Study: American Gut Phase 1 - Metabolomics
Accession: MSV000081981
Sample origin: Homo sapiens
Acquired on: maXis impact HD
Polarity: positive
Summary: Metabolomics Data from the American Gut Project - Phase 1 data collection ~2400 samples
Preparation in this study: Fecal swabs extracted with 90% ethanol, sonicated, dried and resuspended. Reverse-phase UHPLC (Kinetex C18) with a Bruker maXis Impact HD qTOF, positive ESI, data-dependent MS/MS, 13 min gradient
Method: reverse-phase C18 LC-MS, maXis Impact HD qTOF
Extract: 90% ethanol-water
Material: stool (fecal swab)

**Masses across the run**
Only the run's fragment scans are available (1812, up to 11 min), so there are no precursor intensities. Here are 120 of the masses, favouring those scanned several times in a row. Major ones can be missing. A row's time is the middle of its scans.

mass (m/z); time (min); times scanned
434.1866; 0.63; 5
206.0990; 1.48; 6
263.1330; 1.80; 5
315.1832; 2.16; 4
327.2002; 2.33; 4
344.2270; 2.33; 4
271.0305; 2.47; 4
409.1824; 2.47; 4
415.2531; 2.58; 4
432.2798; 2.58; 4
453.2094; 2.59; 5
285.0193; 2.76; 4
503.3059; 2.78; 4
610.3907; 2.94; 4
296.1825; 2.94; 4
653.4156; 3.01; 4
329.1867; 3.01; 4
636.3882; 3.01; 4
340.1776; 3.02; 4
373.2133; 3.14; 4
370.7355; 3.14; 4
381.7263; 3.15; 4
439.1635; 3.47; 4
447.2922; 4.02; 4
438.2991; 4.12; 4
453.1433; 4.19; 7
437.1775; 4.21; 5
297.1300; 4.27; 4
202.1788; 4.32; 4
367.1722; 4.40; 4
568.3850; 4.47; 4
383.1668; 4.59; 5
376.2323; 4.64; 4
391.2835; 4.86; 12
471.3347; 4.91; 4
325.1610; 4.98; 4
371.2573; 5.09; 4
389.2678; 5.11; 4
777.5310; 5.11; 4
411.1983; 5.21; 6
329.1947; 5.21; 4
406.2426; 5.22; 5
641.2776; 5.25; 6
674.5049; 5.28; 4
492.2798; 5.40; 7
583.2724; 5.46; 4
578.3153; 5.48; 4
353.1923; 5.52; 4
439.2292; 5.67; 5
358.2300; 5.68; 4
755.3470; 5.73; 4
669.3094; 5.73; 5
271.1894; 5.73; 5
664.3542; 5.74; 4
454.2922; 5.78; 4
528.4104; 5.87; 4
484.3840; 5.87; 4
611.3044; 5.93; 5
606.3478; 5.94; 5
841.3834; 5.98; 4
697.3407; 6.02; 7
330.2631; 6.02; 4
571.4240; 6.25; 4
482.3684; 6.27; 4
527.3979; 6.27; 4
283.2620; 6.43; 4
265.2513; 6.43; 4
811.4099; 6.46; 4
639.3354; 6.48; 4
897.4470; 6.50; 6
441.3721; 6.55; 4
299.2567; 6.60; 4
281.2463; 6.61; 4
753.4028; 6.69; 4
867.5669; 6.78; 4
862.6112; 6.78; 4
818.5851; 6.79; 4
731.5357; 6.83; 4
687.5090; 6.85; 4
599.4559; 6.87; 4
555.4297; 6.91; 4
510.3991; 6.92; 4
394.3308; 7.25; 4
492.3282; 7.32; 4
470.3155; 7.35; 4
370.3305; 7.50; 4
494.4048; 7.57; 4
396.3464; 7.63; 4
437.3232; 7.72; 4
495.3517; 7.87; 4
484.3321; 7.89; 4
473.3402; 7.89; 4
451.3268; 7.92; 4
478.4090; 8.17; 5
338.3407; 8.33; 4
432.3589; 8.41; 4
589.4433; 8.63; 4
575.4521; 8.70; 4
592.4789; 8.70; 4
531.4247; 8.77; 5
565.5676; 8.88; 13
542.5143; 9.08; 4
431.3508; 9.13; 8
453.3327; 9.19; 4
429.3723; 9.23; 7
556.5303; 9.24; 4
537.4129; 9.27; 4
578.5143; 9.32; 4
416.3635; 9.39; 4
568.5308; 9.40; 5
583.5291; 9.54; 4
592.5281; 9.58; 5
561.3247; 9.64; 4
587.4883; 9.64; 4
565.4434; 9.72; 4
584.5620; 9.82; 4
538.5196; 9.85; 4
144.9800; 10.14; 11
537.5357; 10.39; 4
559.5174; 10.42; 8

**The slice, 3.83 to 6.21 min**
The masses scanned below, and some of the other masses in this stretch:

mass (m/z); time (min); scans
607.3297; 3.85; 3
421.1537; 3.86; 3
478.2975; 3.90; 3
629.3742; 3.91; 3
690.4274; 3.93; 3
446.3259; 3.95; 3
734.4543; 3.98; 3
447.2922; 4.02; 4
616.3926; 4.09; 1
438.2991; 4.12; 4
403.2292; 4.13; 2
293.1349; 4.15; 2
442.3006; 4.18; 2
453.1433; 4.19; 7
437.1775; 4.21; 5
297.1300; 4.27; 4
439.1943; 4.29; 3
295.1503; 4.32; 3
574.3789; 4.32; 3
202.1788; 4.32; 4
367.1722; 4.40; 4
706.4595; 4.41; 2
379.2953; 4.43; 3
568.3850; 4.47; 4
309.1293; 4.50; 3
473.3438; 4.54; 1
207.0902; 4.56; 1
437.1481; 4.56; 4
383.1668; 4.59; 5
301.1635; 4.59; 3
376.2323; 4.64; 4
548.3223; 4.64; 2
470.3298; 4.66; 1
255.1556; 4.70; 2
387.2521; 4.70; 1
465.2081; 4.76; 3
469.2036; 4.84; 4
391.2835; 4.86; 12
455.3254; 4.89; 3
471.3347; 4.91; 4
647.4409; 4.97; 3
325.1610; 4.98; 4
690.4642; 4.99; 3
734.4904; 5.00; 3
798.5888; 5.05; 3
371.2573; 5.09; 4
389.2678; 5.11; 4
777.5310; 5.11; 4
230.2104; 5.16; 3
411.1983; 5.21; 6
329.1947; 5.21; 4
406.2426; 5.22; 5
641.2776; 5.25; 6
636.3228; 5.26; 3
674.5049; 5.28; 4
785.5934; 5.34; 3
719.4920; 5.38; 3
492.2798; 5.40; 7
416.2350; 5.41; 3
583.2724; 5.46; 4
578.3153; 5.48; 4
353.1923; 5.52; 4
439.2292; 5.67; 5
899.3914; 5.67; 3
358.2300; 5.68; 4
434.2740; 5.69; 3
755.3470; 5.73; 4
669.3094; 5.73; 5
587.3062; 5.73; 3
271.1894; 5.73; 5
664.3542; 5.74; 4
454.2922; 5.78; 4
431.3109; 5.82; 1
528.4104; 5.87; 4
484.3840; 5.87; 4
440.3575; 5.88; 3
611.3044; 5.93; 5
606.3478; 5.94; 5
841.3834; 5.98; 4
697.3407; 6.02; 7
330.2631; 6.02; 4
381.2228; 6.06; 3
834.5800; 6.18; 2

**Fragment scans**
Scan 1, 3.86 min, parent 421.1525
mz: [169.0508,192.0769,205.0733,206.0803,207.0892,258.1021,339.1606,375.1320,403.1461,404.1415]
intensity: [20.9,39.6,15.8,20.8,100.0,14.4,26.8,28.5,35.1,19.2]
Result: Tentatively Losartan Carboxaldehyde, CCCCc1nc(Cl)c(C=O)n1Cc1ccc(-c2ccccc2-c2nn[nH]n2)cc1 (C22H21ClN6O, [M+H]+). Estimated probability 0.70. Class: Azoles.
Peak formulas, by exact mass: 205.0733: C14H9N2+; 206.0803: C6H13ClN5O+; 207.0892: C14H11N2+
Ranked candidates for C22H21ClN6O [M+H]+: 0.70 Losartan Carboxaldehyde, CCCCc1nc(Cl)c(C=O)n1Cc1ccc(-c2ccccc2-c2nn[nH]n2)cc1; 0.30 something else

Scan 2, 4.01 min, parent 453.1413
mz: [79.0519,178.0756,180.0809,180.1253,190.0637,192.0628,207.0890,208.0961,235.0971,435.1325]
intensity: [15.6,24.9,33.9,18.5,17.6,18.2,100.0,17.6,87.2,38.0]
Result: Ion C22H22ClN6O3+, likely [M+H]+ of C22H21ClN6O3; structure open. A better scan would help confirm this. Estimated probability 0.85.
Peak formulas, by exact mass: 178.0756: C14H10+•; 190.0637: C14H8N+; 192.0628: C5H11ClN5O+; 208.0961: C11H14NO3+; 435.1325: C22H20ClN6O2+ (H2O lost)

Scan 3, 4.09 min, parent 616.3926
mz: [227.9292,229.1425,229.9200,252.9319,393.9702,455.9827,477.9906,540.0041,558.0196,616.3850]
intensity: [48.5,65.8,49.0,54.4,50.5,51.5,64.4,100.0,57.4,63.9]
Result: Best ion formula, uncertain: C28H58NO13+. A better scan would help confirm this. Some main peaks are unassigned, so the spectrum may be mixed.

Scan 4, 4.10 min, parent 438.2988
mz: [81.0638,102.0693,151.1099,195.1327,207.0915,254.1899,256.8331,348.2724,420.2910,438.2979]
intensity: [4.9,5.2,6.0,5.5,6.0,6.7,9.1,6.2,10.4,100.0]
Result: Best ion formula, uncertain: C28H40NO3+.

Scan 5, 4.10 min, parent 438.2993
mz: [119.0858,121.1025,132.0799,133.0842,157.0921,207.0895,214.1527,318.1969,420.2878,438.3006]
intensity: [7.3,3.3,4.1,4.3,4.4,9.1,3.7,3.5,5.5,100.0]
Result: Best ion formula, uncertain: C28H40NO3+.

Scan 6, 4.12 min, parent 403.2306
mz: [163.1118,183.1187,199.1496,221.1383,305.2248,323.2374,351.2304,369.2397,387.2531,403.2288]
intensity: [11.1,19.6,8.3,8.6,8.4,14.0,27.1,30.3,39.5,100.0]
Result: Best ion formula, uncertain: C24H35O3S+. A better scan would help confirm this.

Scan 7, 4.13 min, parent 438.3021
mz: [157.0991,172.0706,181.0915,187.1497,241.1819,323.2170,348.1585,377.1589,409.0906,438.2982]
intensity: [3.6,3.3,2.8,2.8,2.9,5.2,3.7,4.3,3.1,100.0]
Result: Best ion formula, uncertain: C28H40NO3+. A better scan would help confirm this.

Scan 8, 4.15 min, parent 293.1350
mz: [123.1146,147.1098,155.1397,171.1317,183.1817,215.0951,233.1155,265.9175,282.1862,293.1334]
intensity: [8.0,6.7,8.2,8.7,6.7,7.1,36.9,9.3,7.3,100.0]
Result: Best ion formula, uncertain: C14H22NaO5+.

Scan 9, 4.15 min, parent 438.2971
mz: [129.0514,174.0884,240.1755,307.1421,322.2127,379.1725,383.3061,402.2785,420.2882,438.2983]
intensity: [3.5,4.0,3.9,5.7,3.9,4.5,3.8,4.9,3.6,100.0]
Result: Best ion formula, uncertain: C28H40NO3+. A better scan would help confirm this.

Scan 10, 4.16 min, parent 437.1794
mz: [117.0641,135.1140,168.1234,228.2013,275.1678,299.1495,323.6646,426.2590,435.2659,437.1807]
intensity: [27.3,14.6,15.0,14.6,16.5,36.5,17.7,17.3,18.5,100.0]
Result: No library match. Formula: undetermined. Fragments with one fitting formula: 117.0641 C4H9N2O2+.

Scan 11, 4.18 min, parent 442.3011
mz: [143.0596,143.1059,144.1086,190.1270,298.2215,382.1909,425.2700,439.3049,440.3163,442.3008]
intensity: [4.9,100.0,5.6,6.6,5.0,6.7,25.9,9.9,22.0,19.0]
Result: Tentatively CCCCCC(=O)OCCOCCOCCOCCOCCOCCOCCO (C20H40O9, [M+NH4]+). A better scan would help confirm this. Estimated probability 0.64.
Peak formulas, by exact mass: 143.1059: C8H15O2+; 425.2700: C20H41O9+ (NH3 lost); 442.3008: C20H44NO9+ precursor
Ranked candidates for C20H40O9 [M+NH4]+: 0.64 CCCCCC(=O)OCCOCCOCCOCCOCCOCCOCCO; 0.36 something else

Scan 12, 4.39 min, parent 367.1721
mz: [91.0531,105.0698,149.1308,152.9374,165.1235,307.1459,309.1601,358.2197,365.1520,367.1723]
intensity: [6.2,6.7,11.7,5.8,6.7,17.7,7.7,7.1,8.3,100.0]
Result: Best ion formula, uncertain: C17H28NaO7+. A better scan would help confirm this.

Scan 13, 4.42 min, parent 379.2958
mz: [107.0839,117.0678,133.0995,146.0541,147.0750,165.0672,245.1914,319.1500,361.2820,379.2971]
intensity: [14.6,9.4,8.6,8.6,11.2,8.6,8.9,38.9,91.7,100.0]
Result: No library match. Formula: undetermined. Precursor loses H2O to 361.2820. Fragments with one fitting formula: 147.0750 C5H11N2O3+.

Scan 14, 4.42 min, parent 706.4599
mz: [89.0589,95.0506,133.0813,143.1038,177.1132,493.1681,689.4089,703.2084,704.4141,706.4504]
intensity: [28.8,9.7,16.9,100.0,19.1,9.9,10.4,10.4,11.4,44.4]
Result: Best ion formula, uncertain: C32H68NO15+. A better scan would help confirm this. Some main peaks are unassigned, so the spectrum may be mixed.

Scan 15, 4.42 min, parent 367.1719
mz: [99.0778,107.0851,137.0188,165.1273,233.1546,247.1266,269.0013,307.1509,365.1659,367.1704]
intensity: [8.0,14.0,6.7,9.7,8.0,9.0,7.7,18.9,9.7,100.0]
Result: Best ion formula, uncertain: C17H28NaO7+. A better scan would help confirm this.

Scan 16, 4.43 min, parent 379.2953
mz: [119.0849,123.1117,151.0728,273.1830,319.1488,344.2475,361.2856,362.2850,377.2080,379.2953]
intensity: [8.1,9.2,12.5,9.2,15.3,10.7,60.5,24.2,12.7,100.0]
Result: Best ion formula, uncertain: C22H39N2O3+. A better scan would help confirm this.

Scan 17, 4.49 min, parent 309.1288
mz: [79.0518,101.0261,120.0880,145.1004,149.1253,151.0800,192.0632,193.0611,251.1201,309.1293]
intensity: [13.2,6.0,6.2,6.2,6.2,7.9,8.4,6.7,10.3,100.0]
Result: Best ion formula, uncertain: C14H22NaO6+. A better scan would help confirm this.

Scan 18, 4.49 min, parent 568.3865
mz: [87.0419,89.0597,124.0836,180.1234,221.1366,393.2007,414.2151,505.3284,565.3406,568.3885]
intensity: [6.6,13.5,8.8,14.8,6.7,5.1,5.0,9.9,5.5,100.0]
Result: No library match. Formula: undetermined. Fragments with one fitting formula: 89.0597 C4H9O2+. Often a marker: 89.0597 (polyethylene glycol unit); isomers are possible.

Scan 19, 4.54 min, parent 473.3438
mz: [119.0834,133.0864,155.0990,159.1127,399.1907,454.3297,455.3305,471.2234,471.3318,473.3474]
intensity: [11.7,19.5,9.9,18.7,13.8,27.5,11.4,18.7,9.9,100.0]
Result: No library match. Formula: undetermined.

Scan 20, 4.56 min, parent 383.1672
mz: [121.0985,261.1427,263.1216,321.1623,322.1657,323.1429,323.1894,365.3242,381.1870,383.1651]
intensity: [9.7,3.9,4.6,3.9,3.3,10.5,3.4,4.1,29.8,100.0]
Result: Best ion formula, uncertain: C17H28NaO8+.

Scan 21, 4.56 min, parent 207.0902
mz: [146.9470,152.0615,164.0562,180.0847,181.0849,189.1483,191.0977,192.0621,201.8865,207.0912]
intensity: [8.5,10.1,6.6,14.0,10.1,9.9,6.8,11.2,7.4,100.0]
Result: Best ion formula, uncertain: C14H11N2+. A better scan would help confirm this.

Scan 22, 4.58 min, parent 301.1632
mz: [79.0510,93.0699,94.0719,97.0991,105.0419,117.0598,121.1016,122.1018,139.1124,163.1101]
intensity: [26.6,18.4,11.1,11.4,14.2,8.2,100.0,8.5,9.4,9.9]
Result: Ion C15H25O6+, likely [M+H]+ of C15H24O6; structure open.

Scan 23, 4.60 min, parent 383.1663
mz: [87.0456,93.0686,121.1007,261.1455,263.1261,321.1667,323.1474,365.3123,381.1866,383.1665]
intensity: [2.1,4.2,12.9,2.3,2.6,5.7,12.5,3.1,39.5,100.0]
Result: Ion C17H28NaO8+, likely [M+Na]+ of C17H28O8; structure open.

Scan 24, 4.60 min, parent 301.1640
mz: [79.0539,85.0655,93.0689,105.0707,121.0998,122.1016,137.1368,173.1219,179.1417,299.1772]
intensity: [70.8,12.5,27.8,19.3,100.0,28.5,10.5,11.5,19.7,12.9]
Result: Best ion formula, uncertain: C15H25O6+. Estimated probability 0.73.
Peak formulas, by exact mass: 79.0539: C6H7+; 93.0689: C7H9+; 121.0998: C9H13+; 179.1417: C12H19O+

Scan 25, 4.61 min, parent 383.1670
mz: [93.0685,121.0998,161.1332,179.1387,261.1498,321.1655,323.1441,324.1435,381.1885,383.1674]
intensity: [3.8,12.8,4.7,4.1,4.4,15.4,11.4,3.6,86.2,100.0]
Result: Ion C17H28NaO8+, likely [M+Na]+ of C17H28O8; structure open.

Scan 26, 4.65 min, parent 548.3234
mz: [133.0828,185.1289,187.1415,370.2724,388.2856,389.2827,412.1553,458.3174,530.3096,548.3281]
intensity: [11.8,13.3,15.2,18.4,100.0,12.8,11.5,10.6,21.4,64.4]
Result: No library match. Formula: undetermined. Precursor loses H2O to 530.3096.

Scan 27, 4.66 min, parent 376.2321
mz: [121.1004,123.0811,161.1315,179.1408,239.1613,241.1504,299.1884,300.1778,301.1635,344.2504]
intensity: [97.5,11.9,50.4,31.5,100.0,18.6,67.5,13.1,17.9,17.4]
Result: Best ion formula, uncertain: C18H34NO7+. Estimated probability 0.59.
Peak formulas, by exact mass: 121.1004: C9H13+; 161.1315: C12H17+; 179.1408: C12H19O+; 239.1613: C14H23O3+; 300.1778: C15H26NO5+ (C3H8O2 lost); 301.1635: C15H25O6+ (C3H9NO lost)
Ranked candidates for C18H30O7 [M+NH4]+: 0.21 COC(=O)C1(C)CC(C)C(C)C(C(C)C(COC(C)=O)OC(C)=O)O1; 0.11 CCC(OC(C)=O)C(C)C1OC(OC(C)=O)(C(=O)OC)CC(C)C1C; 0.07 COC(=O)C1(OC(C)=O)CC(C)C(C)C(C(C)C(C)COC(C)=O)O1; 0.61 something else

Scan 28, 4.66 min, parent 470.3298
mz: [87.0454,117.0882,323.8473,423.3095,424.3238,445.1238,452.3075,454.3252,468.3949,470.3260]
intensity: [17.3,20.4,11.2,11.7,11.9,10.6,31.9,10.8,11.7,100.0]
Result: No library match. Formula: undetermined. Precursor loses CH2O2 to 424.3238.

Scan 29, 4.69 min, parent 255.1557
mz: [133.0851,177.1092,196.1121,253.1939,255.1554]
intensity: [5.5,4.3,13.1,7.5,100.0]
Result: Best ion formula, uncertain: C12H24NaO4+. A better scan would help confirm this.

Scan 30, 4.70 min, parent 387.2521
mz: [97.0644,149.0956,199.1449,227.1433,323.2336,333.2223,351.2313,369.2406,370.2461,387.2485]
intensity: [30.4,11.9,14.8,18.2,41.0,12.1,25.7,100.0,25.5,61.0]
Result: Ion C24H35O4+, likely [M+H]+ of C24H34O4; structure open. Estimated probability 0.90. Class: Steroids and steroid derivatives.
Peak formulas, by exact mass: 97.0644: C6H9O+; 149.0956: C10H13O+; 323.2336: C23H31O+ (CH2O2 + H2O lost); 351.2313: C24H31O2+ (2 H2O lost); 369.2406: C24H33O3+ (H2O lost)
Ranked candidates for C24H34O4 [M+H]+: 0.40 3,12-Dioxochol-4-en-24-oic Acid, CC(CCC(=O)O)C1CCC2C3CCC4=CC(=O)CCC4(C)C3CC(=O)C12C; 0.03 CC12CCC(=O)C=C1CCC1C2CCC2(C)C1C1CCC1C2(O)CCC(=O)O; 0.57 something else

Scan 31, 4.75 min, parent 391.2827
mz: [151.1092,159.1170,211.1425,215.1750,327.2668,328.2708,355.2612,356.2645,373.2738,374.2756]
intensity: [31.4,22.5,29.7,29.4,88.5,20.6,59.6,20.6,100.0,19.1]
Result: Ion formula C24H39O4+; adduct and structure open. A better scan would help confirm this.

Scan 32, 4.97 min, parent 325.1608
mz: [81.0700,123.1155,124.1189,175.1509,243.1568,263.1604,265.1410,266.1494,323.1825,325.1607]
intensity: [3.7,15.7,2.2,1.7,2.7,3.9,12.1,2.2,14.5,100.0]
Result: Ion C15H26NaO6+, likely [M+Na]+ of C15H26O6; structure open. Estimated probability 0.94.
Peak formulas, by exact mass: 81.0700: C6H9+; 123.1155: C9H15+; 243.1568: C13H23O4+ (C2H3NaO2 lost); 263.1604: C14H24NaO3+ (CH2O3 lost); 266.1494: C15H22O4+•; 325.1607: C15H26NaO6+ precursor
Ranked candidates for C15H26O6 [M+Na]+: 0.08 2,2-bis(acetyloxymethyl)heptyl acetate, CCCCCC(COC(C)=O)(COC(C)=O)COC(C)=O; 0.08 (3,6-diacetyloxy-2,4-dimethylheptyl) acetate, CC(=O)OCC(C)C(OC(C)=O)C(C)CC(C)OC(C)=O; 0.84 something else

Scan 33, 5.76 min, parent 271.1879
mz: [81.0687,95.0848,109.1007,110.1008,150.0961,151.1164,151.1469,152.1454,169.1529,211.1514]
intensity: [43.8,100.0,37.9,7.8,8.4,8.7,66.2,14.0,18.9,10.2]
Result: Ion C15H27O4+, likely [M+H]+ of C15H26O4; structure open. Estimated probability 0.90.
Peak formulas, by exact mass: 81.0687: C6H9+; 95.0848: C7H11+; 109.1007: C8H13+; 151.1469: C11H19+
Ranked candidates for C15H26O4 [M+H]+: 0.08 [(Z)-2-acetyloxyundec-5-enyl] acetate, CCCCCC=CCCC(COC(C)=O)OC(C)=O; 0.04 CC(=O)OCCC1C(C)(C)CCCC1(C)OC(C)=O; 0.03 CCCCCC=CCC(CCOC(C)=O)OC(C)=O (in silico); 0.85 something else

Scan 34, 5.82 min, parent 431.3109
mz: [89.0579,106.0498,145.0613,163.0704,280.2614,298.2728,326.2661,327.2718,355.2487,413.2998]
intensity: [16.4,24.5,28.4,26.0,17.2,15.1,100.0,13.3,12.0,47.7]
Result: Ion C22H43N2O6+, likely [M+H]+ of C22H42N2O6; structure open. Estimated probability 0.94. Class: Carboxylic acids and derivatives.
Peak formulas, by exact mass: 106.0498: C3H8NO3+; 163.0704: C5H11N2O4+; 280.2614: C18H34NO+; 298.2728: C18H36NO2+; 326.2661: C19H36NO3+; 413.2998: C22H41N2O5+ (H2O lost)
Ranked candidates for C22H42N2O6 [M+H]+: 0.46 N-3-hydroxy-13-methyl-hexadecanoyl glycyl-serine, CC(C)CCCCCCCCCCCC(O)CC(=O)NCC(=O)NC(CO)C(=O)O; 0.04 CCCCCCCCCCCCCCC(O)CC(=O)NCC(=O)NC(CO)C(=O)O (in silico); 0.50 something else

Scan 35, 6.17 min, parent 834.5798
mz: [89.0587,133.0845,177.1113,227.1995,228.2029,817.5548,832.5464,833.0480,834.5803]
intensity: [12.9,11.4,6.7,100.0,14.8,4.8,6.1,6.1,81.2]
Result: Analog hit: *OCC(COP(=O)(O)OCC(CO)O*)O* with * = 3 chains, 42:2 in total | [M+NH4]+ | delta -56.0626 | -C4H8. Formula C44H81O11P, [M+NH4]+. Treat the relationship as a lead only.
Peak formulas, by exact mass: 227.1995: C14H27O2+; 834.5803: C44H85NO11P+ precursor

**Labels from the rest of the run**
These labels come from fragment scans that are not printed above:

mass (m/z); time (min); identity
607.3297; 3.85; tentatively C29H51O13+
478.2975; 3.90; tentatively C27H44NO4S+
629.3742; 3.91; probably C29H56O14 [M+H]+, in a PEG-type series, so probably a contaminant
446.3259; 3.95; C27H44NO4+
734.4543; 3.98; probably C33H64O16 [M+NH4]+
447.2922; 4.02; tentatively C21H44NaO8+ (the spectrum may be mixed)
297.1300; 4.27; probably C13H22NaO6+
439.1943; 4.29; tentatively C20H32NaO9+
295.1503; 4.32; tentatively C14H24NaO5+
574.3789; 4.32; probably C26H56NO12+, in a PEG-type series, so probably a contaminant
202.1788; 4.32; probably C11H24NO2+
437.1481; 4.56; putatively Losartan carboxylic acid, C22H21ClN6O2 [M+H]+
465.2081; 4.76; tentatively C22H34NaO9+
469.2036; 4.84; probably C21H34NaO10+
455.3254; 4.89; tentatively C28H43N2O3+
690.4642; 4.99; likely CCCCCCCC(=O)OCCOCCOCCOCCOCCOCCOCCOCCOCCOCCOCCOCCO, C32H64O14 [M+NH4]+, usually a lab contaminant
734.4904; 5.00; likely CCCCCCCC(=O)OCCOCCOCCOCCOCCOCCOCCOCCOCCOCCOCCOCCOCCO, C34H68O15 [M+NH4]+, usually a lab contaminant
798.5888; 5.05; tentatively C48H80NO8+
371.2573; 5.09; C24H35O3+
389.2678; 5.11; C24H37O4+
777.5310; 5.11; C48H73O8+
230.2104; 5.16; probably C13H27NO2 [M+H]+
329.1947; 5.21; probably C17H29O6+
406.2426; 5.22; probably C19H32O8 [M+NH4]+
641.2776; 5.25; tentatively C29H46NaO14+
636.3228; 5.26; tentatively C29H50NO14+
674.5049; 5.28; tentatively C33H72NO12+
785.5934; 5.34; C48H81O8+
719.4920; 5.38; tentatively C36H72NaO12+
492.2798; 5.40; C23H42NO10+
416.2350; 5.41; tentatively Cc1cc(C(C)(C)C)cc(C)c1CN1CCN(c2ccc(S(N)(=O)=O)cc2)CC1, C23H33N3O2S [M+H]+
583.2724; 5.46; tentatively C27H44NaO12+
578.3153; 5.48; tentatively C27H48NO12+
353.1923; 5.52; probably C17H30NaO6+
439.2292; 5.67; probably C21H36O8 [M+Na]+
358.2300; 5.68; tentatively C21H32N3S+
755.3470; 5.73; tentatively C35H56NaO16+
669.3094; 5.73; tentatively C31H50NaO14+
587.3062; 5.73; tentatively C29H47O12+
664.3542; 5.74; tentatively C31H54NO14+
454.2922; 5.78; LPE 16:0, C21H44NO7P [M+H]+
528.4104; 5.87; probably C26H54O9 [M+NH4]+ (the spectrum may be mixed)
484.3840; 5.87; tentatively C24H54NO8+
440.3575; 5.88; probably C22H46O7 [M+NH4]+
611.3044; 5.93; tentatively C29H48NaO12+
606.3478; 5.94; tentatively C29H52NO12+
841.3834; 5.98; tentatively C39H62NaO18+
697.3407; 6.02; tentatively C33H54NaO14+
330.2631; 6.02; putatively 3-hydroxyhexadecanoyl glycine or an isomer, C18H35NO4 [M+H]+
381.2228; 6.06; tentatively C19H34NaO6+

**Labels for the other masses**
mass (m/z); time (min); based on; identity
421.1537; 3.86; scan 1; tentatively Losartan Carboxaldehyde, C22H21ClN6O [M+H]+
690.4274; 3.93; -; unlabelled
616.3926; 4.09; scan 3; tentatively C28H58NO13+ (the spectrum may be mixed)
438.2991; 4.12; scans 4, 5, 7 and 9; tentatively C28H40NO3+
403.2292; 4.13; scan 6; tentatively C24H35O3S+
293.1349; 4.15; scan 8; tentatively C14H22NaO5+
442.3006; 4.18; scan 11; tentatively CCCCCC(=O)OCCOCCOCCOCCOCCOCCOCCO, C20H40O9 [M+NH4]+, usually a lab contaminant
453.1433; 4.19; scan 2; probably C22H21ClN6O3 [M+H]+
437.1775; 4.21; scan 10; unlabelled
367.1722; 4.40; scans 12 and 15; tentatively C17H28NaO7+
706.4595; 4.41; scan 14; tentatively C32H68NO15+ (the spectrum may be mixed)
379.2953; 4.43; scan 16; tentatively C22H39N2O3+
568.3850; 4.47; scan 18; unlabelled
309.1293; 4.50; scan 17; tentatively C14H22NaO6+
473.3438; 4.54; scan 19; unlabelled
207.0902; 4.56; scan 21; tentatively C14H11N2+
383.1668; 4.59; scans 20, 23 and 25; probably C17H28O8 [M+Na]+
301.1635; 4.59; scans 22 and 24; probably C15H24O6 [M+H]+
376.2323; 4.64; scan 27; tentatively C18H34NO7+
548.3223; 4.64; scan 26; unlabelled
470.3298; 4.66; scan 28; unlabelled
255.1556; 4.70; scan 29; tentatively C12H24NaO4+
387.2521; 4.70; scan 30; probably C24H34O4 [M+H]+
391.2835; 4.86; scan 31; probably C24H39O4+
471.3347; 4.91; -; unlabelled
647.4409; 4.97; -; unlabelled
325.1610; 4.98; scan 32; probably C15H26O6 [M+Na]+
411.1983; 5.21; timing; probably [M+Na]+ of the molecule that gives 406.2426 (C19H32O8)
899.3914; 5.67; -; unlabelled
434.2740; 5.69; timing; probably [M+NH4]+ of the molecule that gives 439.2292 (C21H36O8)
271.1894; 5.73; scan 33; probably C15H26O4 [M+H]+
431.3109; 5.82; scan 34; probably C22H42N2O6 [M+H]+
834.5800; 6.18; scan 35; probably C44H81O11P [M+NH4]+

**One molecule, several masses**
- At 5.22 min, 2 masses probably come from one molecule, C19H32O8: 406.2426 [M+NH4]+ and 411.1983 [M+Na]+.
- At 5.67 min, 2 masses probably come from one molecule, C21H36O8: 439.2292 [M+Na]+ and 434.2740 [M+NH4]+.